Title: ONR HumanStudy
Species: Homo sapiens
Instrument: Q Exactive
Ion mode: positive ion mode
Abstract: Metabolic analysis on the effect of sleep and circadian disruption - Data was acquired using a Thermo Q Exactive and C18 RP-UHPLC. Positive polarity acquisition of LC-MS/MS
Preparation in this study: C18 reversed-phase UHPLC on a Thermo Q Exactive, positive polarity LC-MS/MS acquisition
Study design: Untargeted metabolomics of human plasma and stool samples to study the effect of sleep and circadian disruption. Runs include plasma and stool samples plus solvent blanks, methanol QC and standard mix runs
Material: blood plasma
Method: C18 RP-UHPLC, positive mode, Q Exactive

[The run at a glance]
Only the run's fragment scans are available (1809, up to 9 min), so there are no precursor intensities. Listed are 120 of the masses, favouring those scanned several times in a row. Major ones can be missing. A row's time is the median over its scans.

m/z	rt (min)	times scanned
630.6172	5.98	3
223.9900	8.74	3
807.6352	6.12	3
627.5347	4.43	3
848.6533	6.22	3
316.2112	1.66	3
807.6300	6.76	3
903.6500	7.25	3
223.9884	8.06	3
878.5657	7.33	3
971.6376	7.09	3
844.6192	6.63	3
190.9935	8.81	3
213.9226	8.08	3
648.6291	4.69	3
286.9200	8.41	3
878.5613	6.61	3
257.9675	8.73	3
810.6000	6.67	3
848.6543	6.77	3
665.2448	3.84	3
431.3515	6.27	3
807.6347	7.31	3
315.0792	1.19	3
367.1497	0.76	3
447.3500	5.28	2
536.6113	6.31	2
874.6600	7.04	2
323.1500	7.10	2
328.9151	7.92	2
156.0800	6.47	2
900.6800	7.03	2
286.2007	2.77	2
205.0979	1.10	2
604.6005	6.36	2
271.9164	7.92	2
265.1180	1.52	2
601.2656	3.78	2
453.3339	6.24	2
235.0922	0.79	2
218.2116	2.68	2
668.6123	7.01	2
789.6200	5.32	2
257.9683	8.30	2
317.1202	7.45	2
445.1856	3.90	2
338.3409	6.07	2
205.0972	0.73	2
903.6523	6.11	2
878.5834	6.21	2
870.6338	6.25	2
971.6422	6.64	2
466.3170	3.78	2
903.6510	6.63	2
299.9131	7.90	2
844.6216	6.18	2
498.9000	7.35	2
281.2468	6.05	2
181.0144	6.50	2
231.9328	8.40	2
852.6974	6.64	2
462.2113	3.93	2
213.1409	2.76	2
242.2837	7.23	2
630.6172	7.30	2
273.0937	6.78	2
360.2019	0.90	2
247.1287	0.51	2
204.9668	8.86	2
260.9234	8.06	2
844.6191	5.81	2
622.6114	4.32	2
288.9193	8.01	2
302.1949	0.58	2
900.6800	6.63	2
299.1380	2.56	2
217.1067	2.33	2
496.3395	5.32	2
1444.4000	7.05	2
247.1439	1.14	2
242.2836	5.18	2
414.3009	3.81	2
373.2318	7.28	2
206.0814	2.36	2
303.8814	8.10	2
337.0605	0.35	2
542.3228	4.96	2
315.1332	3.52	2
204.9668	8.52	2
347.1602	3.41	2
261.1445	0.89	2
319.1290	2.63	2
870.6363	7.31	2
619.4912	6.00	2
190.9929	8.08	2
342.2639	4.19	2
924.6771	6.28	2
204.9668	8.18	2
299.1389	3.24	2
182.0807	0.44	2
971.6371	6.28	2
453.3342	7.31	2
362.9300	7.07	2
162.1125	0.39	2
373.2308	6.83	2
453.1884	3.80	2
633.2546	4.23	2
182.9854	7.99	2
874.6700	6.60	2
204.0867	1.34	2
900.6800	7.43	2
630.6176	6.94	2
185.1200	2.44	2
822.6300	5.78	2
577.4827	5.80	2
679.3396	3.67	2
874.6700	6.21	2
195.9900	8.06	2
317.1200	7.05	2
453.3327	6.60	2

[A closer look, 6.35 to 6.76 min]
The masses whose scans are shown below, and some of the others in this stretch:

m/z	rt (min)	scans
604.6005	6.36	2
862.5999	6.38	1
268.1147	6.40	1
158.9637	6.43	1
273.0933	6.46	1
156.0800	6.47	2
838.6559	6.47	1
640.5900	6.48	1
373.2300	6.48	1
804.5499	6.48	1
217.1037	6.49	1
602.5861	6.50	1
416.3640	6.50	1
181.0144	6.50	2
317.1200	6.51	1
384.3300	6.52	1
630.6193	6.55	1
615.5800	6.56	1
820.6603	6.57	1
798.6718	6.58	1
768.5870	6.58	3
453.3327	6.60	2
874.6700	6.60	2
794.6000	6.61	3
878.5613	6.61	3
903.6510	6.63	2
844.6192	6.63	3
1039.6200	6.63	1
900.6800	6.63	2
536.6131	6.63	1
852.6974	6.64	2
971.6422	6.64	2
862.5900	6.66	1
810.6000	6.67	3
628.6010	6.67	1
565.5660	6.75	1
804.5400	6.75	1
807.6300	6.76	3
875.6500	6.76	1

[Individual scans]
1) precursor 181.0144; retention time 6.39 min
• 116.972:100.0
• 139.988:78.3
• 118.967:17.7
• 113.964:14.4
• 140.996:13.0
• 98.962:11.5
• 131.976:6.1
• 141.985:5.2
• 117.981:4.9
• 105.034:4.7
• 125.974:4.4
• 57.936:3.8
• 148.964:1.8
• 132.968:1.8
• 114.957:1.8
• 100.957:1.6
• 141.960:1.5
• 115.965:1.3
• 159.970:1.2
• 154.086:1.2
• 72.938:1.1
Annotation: Reads as inorganic or metal-containing ion. Confidence 0.80.

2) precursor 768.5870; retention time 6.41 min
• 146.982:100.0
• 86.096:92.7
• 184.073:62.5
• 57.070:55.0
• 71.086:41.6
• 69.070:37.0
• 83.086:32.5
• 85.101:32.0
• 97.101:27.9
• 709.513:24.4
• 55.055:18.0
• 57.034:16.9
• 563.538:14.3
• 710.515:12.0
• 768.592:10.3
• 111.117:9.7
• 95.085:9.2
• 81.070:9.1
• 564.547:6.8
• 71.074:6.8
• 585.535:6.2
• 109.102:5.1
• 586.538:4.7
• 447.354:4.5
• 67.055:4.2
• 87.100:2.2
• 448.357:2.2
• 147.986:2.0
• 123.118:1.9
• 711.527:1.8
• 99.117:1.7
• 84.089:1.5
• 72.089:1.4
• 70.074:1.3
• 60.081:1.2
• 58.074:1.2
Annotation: Precursor loses C3H9N to 709.513. Peaks explained: 146.982 C2H5NaO4P+, 86.096 C5H12N+, 83.086 C6H11+, 71.086 C5H11+, 69.070 C5H9+, 57.070 C4H9+. Tentative composition C42H84NNaO7P+. Confidence 0.85. Class: Glycerophospholipids.

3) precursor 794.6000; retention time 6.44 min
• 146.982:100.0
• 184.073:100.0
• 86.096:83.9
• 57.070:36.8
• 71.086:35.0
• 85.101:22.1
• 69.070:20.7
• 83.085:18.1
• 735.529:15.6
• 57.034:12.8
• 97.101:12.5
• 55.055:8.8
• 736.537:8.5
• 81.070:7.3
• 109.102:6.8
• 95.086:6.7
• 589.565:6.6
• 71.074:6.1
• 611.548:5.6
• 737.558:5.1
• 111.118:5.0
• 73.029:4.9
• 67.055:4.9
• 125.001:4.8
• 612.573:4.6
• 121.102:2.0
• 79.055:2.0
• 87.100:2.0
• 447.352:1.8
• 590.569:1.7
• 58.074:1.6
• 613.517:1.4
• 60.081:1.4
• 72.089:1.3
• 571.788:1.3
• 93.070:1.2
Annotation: Precursor loses C3H9N to 735.529. Tentative composition C44H86NNaO7P+. Confidence 0.86. Class: Glycerophospholipids. Another ion of the same compound would help confirm this.

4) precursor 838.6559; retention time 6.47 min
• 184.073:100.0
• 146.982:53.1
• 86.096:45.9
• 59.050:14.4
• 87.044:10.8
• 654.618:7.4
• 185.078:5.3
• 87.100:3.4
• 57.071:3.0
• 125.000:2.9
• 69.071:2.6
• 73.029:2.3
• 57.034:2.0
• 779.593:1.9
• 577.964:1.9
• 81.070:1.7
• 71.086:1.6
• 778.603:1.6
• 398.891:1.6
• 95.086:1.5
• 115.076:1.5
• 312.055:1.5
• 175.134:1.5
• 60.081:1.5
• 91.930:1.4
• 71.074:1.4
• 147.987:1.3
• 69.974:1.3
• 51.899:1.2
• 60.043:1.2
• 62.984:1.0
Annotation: Fragments with one fitting formula: 87.044 C4H7O2+, 86.096 C5H12N+, 59.050 C3H7O+.

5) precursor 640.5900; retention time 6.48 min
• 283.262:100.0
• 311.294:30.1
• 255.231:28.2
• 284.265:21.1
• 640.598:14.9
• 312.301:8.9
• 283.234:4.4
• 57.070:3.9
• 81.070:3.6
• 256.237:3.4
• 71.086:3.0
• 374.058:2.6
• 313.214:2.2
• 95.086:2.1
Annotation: Peaks explained: 311.294 C20H39O2+, 283.262 C18H35O2+, 255.231 C16H31O2+. Tentative composition C39H78NO5+.

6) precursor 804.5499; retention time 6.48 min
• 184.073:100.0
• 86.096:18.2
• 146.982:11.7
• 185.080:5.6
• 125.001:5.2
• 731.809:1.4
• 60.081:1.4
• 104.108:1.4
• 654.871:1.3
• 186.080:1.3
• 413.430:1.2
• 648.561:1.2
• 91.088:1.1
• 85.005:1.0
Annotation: Fragment formulas: 185.080 C9H13O4+, 184.073 C5H15NO4P+, 86.096 C5H12N+. C46H79NO8P+; most likely C46H78NO8P as [M+H]+. No structure assigned. Confidence 0.97. Class: Glycerophospholipids.

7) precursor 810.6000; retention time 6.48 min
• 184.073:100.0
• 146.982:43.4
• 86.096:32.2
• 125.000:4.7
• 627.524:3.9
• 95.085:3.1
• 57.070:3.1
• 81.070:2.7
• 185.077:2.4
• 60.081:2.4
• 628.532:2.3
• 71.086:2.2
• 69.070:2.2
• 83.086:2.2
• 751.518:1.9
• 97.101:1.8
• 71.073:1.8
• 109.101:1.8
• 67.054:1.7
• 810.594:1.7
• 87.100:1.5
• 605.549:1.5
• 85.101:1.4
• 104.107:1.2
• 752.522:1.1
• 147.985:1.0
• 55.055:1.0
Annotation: Fragment formulas: 184.073 C5H15NO4P+, 125.000 C2H6O4P+, 86.096 C5H12N+. C46H85NO8P+; most likely C46H84NO8P as [M+H]+. No structure assigned. Confidence 0.91. Class: Glycerophospholipids.

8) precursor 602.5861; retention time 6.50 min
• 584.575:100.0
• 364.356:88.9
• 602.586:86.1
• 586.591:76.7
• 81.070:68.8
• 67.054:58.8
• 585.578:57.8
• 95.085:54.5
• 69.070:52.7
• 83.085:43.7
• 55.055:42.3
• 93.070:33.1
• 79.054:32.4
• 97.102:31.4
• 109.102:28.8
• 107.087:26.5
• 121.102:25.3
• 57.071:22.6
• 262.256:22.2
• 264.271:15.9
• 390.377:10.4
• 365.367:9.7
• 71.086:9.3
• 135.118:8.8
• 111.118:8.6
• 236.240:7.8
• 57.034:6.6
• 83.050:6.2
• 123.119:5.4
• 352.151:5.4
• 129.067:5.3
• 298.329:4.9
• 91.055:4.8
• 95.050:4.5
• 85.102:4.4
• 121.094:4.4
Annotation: Fragment formulas: 584.575 C40H74NO+, 364.356 C24H46NO+, 95.085 C7H11+, 81.070 C6H9+, 69.070 C5H9+, 67.054 C5H7+. Formula only (level 4): ion C40H76NO2+; adduct uncertain.

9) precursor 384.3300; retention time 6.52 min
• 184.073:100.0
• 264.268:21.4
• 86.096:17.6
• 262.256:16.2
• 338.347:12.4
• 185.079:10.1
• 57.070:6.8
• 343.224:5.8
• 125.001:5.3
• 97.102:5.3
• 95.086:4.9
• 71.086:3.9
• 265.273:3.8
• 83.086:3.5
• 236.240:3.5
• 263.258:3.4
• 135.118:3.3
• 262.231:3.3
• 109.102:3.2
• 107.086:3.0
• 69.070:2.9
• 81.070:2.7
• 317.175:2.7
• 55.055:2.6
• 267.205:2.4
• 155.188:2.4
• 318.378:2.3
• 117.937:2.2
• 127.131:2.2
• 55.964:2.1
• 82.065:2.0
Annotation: Fragments with one fitting formula: 97.102 C7H13+, 86.096 C5H12N+, 57.070 C4H9+.

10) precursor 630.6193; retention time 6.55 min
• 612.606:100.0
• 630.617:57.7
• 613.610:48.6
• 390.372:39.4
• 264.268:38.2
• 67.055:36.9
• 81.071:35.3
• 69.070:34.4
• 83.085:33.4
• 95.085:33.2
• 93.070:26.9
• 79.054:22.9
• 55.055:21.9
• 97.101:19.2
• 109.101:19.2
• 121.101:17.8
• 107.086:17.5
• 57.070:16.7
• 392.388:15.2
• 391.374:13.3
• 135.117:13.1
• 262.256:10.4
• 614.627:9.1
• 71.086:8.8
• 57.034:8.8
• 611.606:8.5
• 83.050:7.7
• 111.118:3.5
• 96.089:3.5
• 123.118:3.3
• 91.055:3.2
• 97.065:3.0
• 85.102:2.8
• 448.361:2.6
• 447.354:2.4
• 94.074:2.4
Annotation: Level 3: Cer 18:1;O2/24:1 | C42H81NO3 | [M+H-H2O]+.

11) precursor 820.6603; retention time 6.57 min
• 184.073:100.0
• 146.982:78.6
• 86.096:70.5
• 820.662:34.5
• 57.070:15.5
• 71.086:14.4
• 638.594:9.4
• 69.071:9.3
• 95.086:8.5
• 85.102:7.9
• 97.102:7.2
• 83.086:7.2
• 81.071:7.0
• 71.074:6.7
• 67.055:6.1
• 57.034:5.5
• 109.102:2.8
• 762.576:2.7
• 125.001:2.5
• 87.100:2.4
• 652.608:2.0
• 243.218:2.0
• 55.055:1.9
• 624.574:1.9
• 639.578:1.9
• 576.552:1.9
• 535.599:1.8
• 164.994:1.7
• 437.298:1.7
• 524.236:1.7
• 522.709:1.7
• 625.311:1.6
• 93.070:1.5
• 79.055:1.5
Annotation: Fragments with one fitting formula: 95.086 C7H11+, 86.096 C5H12N+, 71.086 C5H11+, 69.071 C5H9+, 57.070 C4H9+.

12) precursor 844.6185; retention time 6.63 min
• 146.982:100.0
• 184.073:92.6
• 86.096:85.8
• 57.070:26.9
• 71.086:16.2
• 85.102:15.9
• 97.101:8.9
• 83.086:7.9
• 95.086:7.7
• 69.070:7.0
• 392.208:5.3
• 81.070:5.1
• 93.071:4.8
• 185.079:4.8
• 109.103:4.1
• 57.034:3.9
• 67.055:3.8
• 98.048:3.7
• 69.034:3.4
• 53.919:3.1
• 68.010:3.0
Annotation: Ion formula C48H88NNaO7P+; adduct and structure open. Confidence 0.93. Class: Glycerophospholipids. Another ion of the same compound would help confirm this.

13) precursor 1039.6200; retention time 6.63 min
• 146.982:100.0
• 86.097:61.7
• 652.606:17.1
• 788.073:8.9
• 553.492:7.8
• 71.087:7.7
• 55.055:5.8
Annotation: Fragments with one fitting formula: 86.097 C5H12N+, 55.055 C4H7+. Possible markers: 86.097 (leucine or isoleucine immonium).

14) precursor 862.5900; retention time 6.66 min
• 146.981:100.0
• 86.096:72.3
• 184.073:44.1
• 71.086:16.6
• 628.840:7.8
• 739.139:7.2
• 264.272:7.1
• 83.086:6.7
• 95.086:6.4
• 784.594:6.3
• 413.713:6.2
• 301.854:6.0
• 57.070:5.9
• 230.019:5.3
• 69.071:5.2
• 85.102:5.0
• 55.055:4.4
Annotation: Tentative composition C47H86NNaO9P+. Another ion of the same compound would help confirm this. Confidence 0.74.

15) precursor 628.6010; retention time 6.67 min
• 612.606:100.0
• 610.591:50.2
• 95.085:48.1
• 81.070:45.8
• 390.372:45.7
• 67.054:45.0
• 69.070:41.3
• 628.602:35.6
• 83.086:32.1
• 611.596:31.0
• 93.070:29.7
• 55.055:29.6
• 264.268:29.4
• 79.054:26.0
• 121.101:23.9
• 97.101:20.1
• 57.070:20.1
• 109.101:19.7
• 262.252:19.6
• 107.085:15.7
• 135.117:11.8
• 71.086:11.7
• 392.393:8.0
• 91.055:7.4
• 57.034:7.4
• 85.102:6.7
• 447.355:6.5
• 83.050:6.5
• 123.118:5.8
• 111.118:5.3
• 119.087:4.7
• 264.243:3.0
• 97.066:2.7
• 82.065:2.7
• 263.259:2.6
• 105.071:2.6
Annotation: Assigned ions: 610.591 C42H76NO+, 390.372 C26H48NO+, 95.085 C7H11+, 81.070 C6H9+. Precursor ion composition C42H78NO2+; no structure assigned.

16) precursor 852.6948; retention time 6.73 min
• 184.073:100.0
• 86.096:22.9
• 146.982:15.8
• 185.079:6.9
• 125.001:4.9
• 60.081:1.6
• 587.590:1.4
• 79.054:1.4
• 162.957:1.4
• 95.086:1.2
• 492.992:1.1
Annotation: Tentative composition C47H96N3NaO6P+. Another ion of the same compound would help confirm this. Confidence 0.79.

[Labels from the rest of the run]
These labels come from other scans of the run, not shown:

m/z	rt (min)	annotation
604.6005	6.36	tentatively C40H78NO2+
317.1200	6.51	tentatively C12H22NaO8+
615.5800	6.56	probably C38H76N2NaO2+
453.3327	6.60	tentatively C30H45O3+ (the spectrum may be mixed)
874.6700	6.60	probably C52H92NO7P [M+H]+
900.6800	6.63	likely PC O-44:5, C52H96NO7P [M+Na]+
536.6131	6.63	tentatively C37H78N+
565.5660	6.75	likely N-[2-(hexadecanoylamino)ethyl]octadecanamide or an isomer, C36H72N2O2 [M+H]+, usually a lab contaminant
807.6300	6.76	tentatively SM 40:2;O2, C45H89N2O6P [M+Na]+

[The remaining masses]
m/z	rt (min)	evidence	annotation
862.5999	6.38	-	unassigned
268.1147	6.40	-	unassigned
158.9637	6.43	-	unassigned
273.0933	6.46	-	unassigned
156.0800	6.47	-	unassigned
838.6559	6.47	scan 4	unassigned
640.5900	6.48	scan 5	tentatively C39H78NO5+
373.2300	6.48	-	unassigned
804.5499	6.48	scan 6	probably C46H78NO8P [M+H]+
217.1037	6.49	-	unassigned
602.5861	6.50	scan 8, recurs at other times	C40H76NO2+ (perhaps background, or a peak's tail)
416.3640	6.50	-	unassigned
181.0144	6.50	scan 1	probably an inorganic or metal-containing ion
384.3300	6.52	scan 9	unassigned
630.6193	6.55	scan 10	Cer 18:1;O2/24:1, C42H81NO3 [M+H-H2O]+
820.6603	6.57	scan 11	unassigned
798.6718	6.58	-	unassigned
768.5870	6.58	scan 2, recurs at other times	tentatively C42H84NNaO7P+ (perhaps background, or a peak's tail)
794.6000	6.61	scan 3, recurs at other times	tentatively C44H86NNaO7P+ (perhaps background, or a peak's tail)
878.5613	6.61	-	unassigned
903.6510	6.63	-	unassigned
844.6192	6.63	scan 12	probably C48H88NNaO7P+
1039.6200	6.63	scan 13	unassigned
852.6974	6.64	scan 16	tentatively C47H96N3NaO6P+
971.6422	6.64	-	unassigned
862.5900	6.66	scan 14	tentatively C47H86NNaO9P+
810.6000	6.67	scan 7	probably C46H84NO8P [M+H]+
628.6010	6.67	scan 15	C42H78NO2+
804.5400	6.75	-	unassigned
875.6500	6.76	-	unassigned